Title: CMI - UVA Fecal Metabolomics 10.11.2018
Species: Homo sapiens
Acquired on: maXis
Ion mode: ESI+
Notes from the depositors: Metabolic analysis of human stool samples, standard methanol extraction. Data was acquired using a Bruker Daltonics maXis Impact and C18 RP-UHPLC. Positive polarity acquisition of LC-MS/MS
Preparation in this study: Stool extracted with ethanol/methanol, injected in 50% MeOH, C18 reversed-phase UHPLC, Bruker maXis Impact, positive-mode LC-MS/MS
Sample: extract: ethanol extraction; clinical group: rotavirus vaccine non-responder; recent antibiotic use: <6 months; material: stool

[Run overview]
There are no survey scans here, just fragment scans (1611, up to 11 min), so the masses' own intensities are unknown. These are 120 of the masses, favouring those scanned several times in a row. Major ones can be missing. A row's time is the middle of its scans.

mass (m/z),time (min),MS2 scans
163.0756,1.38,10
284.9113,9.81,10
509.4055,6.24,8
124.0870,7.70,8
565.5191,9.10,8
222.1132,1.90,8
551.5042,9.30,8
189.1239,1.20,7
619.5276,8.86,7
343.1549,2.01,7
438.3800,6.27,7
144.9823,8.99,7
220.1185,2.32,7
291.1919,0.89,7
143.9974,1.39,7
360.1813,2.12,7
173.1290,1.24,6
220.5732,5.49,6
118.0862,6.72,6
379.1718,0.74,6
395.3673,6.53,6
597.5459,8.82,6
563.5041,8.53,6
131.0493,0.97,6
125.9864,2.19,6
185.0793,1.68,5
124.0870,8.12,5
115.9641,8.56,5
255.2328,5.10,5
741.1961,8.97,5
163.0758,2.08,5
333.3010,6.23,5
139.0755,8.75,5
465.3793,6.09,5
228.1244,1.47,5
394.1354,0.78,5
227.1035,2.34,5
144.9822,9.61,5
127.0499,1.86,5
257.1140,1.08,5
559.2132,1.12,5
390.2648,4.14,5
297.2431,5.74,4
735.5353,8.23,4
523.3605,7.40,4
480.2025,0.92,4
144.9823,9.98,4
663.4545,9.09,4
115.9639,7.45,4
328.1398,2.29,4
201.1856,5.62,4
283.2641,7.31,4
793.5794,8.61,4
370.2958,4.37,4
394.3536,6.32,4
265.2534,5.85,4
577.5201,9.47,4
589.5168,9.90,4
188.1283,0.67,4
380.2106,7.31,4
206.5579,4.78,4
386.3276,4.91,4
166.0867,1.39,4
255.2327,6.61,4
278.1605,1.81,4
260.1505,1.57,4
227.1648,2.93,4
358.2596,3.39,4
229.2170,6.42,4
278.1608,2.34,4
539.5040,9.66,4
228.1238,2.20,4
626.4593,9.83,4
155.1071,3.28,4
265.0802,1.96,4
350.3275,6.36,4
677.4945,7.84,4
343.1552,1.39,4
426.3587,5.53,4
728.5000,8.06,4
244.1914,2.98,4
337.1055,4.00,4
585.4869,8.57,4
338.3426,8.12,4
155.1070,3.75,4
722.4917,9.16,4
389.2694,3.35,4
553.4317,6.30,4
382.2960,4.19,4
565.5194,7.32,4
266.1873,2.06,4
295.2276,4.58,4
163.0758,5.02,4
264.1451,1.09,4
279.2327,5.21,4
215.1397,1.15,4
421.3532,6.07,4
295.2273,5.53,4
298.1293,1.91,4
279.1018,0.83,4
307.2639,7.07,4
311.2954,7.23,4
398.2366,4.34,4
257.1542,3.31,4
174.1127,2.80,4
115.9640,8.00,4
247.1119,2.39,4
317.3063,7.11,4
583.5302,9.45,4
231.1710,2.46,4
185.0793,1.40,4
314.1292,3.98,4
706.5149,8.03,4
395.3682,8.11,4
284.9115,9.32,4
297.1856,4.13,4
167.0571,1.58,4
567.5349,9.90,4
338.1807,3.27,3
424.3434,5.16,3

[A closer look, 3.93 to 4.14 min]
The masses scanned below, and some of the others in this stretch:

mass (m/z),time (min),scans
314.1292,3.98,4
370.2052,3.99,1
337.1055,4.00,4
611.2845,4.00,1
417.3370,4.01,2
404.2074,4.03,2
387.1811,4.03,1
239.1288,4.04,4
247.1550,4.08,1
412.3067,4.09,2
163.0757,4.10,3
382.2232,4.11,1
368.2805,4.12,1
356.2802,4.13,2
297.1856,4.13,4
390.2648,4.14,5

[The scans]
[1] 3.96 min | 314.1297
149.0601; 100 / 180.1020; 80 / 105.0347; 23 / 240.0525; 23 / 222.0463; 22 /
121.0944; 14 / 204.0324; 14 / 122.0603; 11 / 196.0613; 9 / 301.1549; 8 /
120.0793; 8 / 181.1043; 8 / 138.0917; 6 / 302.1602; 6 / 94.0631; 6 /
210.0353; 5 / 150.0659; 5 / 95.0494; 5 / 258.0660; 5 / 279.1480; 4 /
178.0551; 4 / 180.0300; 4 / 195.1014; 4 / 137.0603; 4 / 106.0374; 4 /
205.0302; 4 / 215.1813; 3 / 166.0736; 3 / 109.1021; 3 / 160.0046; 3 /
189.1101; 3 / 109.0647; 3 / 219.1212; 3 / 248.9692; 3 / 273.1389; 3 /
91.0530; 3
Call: By mass alone: 122.0603 C7H8NO+. Formula: undetermined. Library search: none.

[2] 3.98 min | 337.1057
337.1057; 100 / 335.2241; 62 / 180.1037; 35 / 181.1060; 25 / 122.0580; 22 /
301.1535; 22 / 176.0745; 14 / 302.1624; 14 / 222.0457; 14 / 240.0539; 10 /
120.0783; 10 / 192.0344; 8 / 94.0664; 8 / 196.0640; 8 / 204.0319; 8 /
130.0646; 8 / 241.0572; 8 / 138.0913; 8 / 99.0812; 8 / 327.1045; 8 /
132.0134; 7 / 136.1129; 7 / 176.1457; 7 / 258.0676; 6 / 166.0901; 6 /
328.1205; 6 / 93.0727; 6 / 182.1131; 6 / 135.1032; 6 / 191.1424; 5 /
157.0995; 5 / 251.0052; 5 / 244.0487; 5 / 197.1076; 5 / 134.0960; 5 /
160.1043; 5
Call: Composition C18H18NaO5+; not identified further. Another ion of the same compound would help confirm this.

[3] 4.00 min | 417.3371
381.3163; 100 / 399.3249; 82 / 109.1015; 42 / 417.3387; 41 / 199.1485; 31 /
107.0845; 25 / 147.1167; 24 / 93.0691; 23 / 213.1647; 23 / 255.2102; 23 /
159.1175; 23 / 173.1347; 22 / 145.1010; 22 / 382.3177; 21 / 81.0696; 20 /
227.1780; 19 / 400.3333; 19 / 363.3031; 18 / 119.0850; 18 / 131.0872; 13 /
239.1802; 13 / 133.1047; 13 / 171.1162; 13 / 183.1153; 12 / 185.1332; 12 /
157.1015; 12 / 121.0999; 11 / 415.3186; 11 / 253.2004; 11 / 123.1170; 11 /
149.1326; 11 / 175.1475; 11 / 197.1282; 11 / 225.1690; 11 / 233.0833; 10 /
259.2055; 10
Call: Composition C27H45O3+; not identified further. Estimated probability 1.00.
Peaks:
417.3387: C27H45O3+ precursor
400.3333: C27H44O2+•
399.3249: C27H43O2+
381.3163: C27H41O+
259.2055: C18H27O+
255.2102: C19H27+
213.1647: C16H21+
199.1485: C15H19+
185.1332: C14H17+
175.1475: C13H19+
171.1162: C13H15+
159.1175: C12H15+
157.1015: C12H13+
149.1326: C11H17+
147.1167: C11H15+
145.1010: C11H13+
123.1170: C9H15+
119.0850: C9H11+
109.1015: C8H13+
93.0691: C7H9+
81.0696: C6H9+

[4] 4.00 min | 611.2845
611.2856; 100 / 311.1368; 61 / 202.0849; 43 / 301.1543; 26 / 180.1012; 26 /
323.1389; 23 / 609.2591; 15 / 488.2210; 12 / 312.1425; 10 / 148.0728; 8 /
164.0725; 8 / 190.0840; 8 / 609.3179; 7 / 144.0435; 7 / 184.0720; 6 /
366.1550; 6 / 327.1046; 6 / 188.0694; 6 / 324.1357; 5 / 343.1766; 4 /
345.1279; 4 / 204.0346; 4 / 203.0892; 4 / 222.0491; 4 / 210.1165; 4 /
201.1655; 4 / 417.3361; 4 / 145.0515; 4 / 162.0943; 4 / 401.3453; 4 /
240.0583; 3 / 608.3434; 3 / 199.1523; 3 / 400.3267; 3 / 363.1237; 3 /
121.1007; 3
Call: Best ion formula, uncertain: C33H40N4NaO6+. Estimated probability 0.58.
Peaks:
611.2856: C33H40N4NaO6+ precursor
488.2210: C31H31NNaO3+
363.1237: C22H19O5+
343.1766: C18H23N4O3+
323.1389: C19H19N2O3+
311.1368: C16H20N2NaO3+
301.1543: C17H21N2O3+
240.0583: C7H11N3NaO5+
222.0491: C7H9N3NaO4+
199.1523: C7H20N4NaO+
190.0840: C9H13NNaO2+
184.0720: C7H10N3O3+
180.1012: C10H14NO2+
148.0728: C7H11NNaO+
145.0515: C7H5N4+
144.0435: C7H4N4+•
121.1007: C9H13+

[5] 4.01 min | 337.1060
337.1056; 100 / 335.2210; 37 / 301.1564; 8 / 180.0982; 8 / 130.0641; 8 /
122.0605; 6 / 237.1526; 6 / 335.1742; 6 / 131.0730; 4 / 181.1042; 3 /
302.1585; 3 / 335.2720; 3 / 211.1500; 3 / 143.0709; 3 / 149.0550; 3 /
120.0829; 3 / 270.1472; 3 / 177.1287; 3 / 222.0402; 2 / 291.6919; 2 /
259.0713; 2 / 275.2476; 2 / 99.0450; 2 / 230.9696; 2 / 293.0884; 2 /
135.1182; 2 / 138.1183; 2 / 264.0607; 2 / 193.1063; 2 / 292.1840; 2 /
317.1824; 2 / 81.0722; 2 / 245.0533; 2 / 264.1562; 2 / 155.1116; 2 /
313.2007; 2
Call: By mass alone: 143.0709 C7H11O3+, 122.0605 C7H8NO+. Formula: undetermined. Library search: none.

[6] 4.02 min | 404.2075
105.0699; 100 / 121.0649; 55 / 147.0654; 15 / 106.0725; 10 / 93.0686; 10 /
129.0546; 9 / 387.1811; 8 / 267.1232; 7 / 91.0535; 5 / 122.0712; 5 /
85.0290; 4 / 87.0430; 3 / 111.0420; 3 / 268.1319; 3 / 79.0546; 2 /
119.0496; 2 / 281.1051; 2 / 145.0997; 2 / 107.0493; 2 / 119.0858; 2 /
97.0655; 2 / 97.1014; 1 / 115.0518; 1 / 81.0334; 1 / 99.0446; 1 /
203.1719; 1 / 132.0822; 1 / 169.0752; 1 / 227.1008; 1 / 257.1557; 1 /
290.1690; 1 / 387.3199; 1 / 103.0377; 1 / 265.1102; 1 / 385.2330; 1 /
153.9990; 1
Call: C22H30NO6+; most likely C22H26O6 as [M+NH4]+. No structure assigned. Estimated probability 0.93.
Peaks:
387.1811: C22H27O6+
267.1232: C14H19O5+
147.0654: C6H11O4+
129.0546: C6H9O3+
121.0649: C8H9O+
105.0699: C8H9+
91.0535: C7H7+
Chance of each structure for C22H26O6 [M+NH4]+:
Cc1ccc(C2OC3COC(c4ccc(C)cc4)OC3C(C(O)CO)O2)cc1 47%
Cc1ccc(C2OCC(C(O)C(O)C3COC(c4ccc(C)cc4)O3)O2)cc1 9%
Cc1ccccc1C1OC2COC(c3ccccc3C)OC2C(C(O)CO)O1 4%
Cc1ccc(C2OCC(C3OC(c4ccc(C)cc4)OC3C(O)CO)O2)cc1 3%
none of these 37%

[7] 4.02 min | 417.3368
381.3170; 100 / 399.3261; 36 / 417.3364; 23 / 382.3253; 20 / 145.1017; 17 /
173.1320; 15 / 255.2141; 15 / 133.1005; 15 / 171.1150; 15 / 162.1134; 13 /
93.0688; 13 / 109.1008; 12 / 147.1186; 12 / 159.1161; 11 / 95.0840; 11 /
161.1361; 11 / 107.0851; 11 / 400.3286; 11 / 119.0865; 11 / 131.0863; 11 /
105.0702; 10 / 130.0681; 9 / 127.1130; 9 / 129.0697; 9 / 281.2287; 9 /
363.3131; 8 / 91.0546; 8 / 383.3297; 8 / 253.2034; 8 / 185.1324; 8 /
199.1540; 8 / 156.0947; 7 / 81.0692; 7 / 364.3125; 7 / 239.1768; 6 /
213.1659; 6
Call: Composition C27H45O3+; not identified further. Estimated probability 1.00. Likely class: Steroids and steroid derivatives.
Peaks:
417.3364: C27H45O3+ precursor
399.3261: C27H43O2+
381.3170: C27H41O+
185.1324: C14H17+
173.1320: C13H17+
159.1161: C12H15+
145.1017: C11H13+
133.1005: C10H13+
131.0863: C10H11+
129.0697: C10H9+
119.0865: C9H11+
109.1008: C8H13+
107.0851: C8H11+
105.0702: C8H9+
91.0546: C7H7+
81.0692: C6H9+
Chance of each structure:
Calcitriol, C=C1C(=CC=C2CCCC3(C)C2CCC3C(C)CCCC(C)(C)O)CC(O)CC1O as [M+H]+ 25%
Secalciferol, C=C1CCC(O)CC1=CC=C1CCCC2(C)C1CCC2C(C)CCC(O)C(C)(C)O as [M+H]+ 8%
5beta-Bufol, CC(CCCC(C)(O)CO)C1CCC2C3C(O)CC4CC(O)CCC4(C)C3CC(O)C12C as [M+H-2H2O]+ 3%
none of these 64%

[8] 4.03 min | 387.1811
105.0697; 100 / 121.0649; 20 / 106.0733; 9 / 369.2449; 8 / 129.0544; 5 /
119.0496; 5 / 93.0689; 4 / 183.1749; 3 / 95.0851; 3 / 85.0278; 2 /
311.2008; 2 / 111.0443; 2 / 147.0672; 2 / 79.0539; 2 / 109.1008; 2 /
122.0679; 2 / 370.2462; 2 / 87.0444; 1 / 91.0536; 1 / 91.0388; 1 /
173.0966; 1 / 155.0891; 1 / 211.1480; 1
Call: Elutes with scan 6, and together they fit one molecule, C22H26O6, as [M+NH4]+ there and [M+H]+ here. So this ion is probably C22H27O6+.
Peaks:
129.0544: C6H9O3+
121.0649: C8H9O+
119.0496: C8H7O+
105.0697: C8H9+
Chance of each structure for C22H26O6 [M+H]+:
Cc1ccc(C2OC3COC(c4ccc(C)cc4)OC3C(C(O)CO)O2)cc1 51%
Cc1ccc(C2OCC(C3OC(c4ccc(C)cc4)OC3C(O)CO)O2)cc1 5%
Cc1ccc(C2OCC(C(O)C(O)C3COC(c4ccc(C)cc4)O3)O2)cc1 4%
none of these 40%

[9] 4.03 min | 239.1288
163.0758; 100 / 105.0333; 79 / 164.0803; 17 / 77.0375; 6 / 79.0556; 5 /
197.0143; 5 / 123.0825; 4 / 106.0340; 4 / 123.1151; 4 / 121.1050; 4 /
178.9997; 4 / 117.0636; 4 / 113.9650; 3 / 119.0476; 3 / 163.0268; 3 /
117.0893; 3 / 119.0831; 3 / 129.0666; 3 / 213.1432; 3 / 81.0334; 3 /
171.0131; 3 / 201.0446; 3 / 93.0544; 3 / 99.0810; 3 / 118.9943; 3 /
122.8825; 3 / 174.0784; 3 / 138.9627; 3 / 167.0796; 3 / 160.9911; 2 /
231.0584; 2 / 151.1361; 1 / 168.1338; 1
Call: C13H19O4+; most likely C13H18O4 as [M+H]+. No structure assigned. Estimated probability 0.93. Likely class: Benzene and substituted derivatives. This scan alone may not settle the call.
Peaks:
163.0758: C10H11O2+
105.0333: C7H5O+
Chance of each structure for C13H18O4 [M+H]+:
1-(2-hydroxypropoxy)propan-2-yl benzoate, CC(O)COCC(C)OC(=O)c1ccccc1 17%
1-(1-hydroxypropan-2-yloxy)propan-2-yl benzoate, CC(CO)OCC(C)OC(=O)c1ccccc1 8%
2-(2-hydroxypropoxy)propyl benzoate, CC(O)COC(C)COC(=O)c1ccccc1 8%
3-(3-hydroxypropoxy)propyl benzoate, O=C(OCCCOCCCO)c1ccccc1 5%
2-(1-hydroxypropan-2-yloxy)propyl benzoate, CC(CO)OC(C)COC(=O)c1ccccc1 4%
none of these 58%

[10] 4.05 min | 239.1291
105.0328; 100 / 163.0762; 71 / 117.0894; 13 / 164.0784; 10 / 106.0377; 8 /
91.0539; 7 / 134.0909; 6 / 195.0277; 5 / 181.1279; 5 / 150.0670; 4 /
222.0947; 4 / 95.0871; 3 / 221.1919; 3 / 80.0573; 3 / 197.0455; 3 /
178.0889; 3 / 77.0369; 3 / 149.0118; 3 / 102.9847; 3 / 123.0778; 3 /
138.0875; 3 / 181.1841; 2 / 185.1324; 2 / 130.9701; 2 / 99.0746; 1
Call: C13H19O4+; most likely C13H18O4 as [M+H]+. No structure assigned. Estimated probability 0.91. Likely class: Benzene and substituted derivatives. This scan alone may not settle the call.
Peaks:
163.0762: C10H11O2+
105.0328: C7H5O+
91.0539: C7H7+
Chance of each structure for C13H18O4 [M+H]+:
1-(2-hydroxypropoxy)propan-2-yl benzoate, CC(O)COCC(C)OC(=O)c1ccccc1 17%
1-(1-hydroxypropan-2-yloxy)propan-2-yl benzoate, CC(CO)OCC(C)OC(=O)c1ccccc1 8%
2-(2-hydroxypropoxy)propyl benzoate, CC(O)COC(C)COC(=O)c1ccccc1 8%
3-(3-hydroxypropoxy)propyl benzoate, O=C(OCCCOCCCO)c1ccccc1 5%
2-(1-hydroxypropan-2-yloxy)propyl benzoate, CC(CO)OC(C)COC(=O)c1ccccc1 4%
none of these 58%

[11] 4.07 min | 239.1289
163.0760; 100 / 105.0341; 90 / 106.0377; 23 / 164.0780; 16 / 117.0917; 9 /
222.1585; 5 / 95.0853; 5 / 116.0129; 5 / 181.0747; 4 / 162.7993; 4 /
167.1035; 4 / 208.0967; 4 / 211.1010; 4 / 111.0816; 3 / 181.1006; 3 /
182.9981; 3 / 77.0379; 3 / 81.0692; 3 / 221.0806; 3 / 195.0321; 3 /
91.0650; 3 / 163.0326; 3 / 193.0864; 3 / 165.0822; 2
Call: C13H19O4+; most likely C13H18O4 as [M+H]+. No structure assigned. This scan alone may not settle the call. Estimated probability 0.93.
Peaks:
163.0760: C10H11O2+
117.0917: C6H13O2+
105.0341: C7H5O+
95.0853: C7H11+
Chance of each structure for C13H18O4 [M+H]+:
1-(2-hydroxypropoxy)propan-2-yl benzoate, CC(O)COCC(C)OC(=O)c1ccccc1 17%
1-(1-hydroxypropan-2-yloxy)propan-2-yl benzoate, CC(CO)OCC(C)OC(=O)c1ccccc1 8%
2-(2-hydroxypropoxy)propyl benzoate, CC(O)COC(C)COC(=O)c1ccccc1 8%
3-(3-hydroxypropoxy)propyl benzoate, O=C(OCCCOCCCO)c1ccccc1 5%
2-(1-hydroxypropan-2-yloxy)propyl benzoate, CC(CO)OC(C)COC(=O)c1ccccc1 4%
none of these 58%

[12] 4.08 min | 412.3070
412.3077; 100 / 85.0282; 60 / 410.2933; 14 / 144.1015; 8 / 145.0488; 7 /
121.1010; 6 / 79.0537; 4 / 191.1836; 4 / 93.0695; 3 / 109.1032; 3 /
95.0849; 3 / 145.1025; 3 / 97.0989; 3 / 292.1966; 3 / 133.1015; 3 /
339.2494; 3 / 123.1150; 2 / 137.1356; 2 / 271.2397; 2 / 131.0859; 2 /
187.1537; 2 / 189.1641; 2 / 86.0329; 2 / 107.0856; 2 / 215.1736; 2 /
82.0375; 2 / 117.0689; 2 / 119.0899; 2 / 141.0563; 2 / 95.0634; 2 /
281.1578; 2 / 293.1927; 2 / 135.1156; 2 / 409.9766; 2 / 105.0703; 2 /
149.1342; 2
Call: [M+H]+ of CAR 16:2;O, C23H41NO5 (rule-based lipid annotation).
Peaks:
412.3077: C23H42NO5+ precursor
145.0488: C6H9O4+
144.1015: C7H14NO2+
133.1015: C10H13+
121.1010: C9H13+
95.0849: C7H11+
93.0695: C7H9+
85.0282: C4H5O2+
79.0537: C6H7+

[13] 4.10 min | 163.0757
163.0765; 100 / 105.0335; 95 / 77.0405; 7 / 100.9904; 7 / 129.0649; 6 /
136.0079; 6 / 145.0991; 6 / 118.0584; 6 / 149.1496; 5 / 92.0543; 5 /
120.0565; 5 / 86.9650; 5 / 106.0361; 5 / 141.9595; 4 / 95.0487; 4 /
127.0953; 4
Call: C10H11O2+; most likely C10H10O2 as [M+H]+. No structure assigned. Estimated probability 0.92.
Peaks:
163.0765: C10H11O2+ precursor
105.0335: C7H5O+
95.0487: C6H7O+

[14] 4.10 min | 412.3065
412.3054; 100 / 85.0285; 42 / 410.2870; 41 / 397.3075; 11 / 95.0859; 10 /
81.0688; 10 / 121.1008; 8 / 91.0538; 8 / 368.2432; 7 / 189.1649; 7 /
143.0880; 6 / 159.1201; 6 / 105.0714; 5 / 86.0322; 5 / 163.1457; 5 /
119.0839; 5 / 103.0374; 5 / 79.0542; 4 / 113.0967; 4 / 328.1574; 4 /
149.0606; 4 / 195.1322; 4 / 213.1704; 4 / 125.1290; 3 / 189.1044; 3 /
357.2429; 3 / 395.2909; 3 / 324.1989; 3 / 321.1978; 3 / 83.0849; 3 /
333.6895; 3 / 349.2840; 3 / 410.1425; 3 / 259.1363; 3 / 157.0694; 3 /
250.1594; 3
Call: Composition C23H42NO5+; not identified further.

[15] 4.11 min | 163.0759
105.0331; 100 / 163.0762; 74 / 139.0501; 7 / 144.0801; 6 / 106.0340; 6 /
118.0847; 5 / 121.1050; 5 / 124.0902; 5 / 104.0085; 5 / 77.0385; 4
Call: Composition C10H11O2+; not identified further. This scan alone may not settle the call. Estimated probability 0.95.
Peaks:
163.0762: C10H11O2+ precursor
105.0331: C7H5O+
Chance of each structure:
Benzoylacetone, CC(=O)CC(=O)c1ccccc1 as [M+H]+ 25%
2-hydroxypropyl benzoate, CC(O)COC(=O)c1ccccc1 as [M+H-H2O]+ 9%
Allyl benzoate, C=CCOC(=O)c1ccccc1 as [M+H]+ 5%
none of these 61%

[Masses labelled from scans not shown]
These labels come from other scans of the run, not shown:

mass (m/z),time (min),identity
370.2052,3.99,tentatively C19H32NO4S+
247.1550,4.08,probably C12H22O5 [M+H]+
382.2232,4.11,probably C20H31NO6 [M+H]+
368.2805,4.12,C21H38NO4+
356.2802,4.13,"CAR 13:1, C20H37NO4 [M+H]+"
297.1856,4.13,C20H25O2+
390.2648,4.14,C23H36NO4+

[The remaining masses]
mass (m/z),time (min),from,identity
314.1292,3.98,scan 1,unknown
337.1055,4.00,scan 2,probably C18H18NaO5+
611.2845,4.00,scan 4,tentatively C33H40N4NaO6+
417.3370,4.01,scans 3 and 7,C27H45O3+
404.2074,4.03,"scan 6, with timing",probably [M+NH4]+ of the molecule that gives 387.1811 (C22H26O6)
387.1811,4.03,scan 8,probably C22H26O6 [M+H]+
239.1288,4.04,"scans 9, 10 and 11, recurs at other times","probably C13H18O4 [M+H]+ (perhaps background, or a peak's tail)"
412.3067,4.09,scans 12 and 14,"CAR 16:2;O, C23H41NO5 [M+H]+"
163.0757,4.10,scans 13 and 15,probably C10H10O2 [M+H]+

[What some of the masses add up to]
- At 4.03 min, 2 masses probably come from one molecule, C22H26O6: 387.1811 [M+H]+ and 404.2074 [M+NH4]+.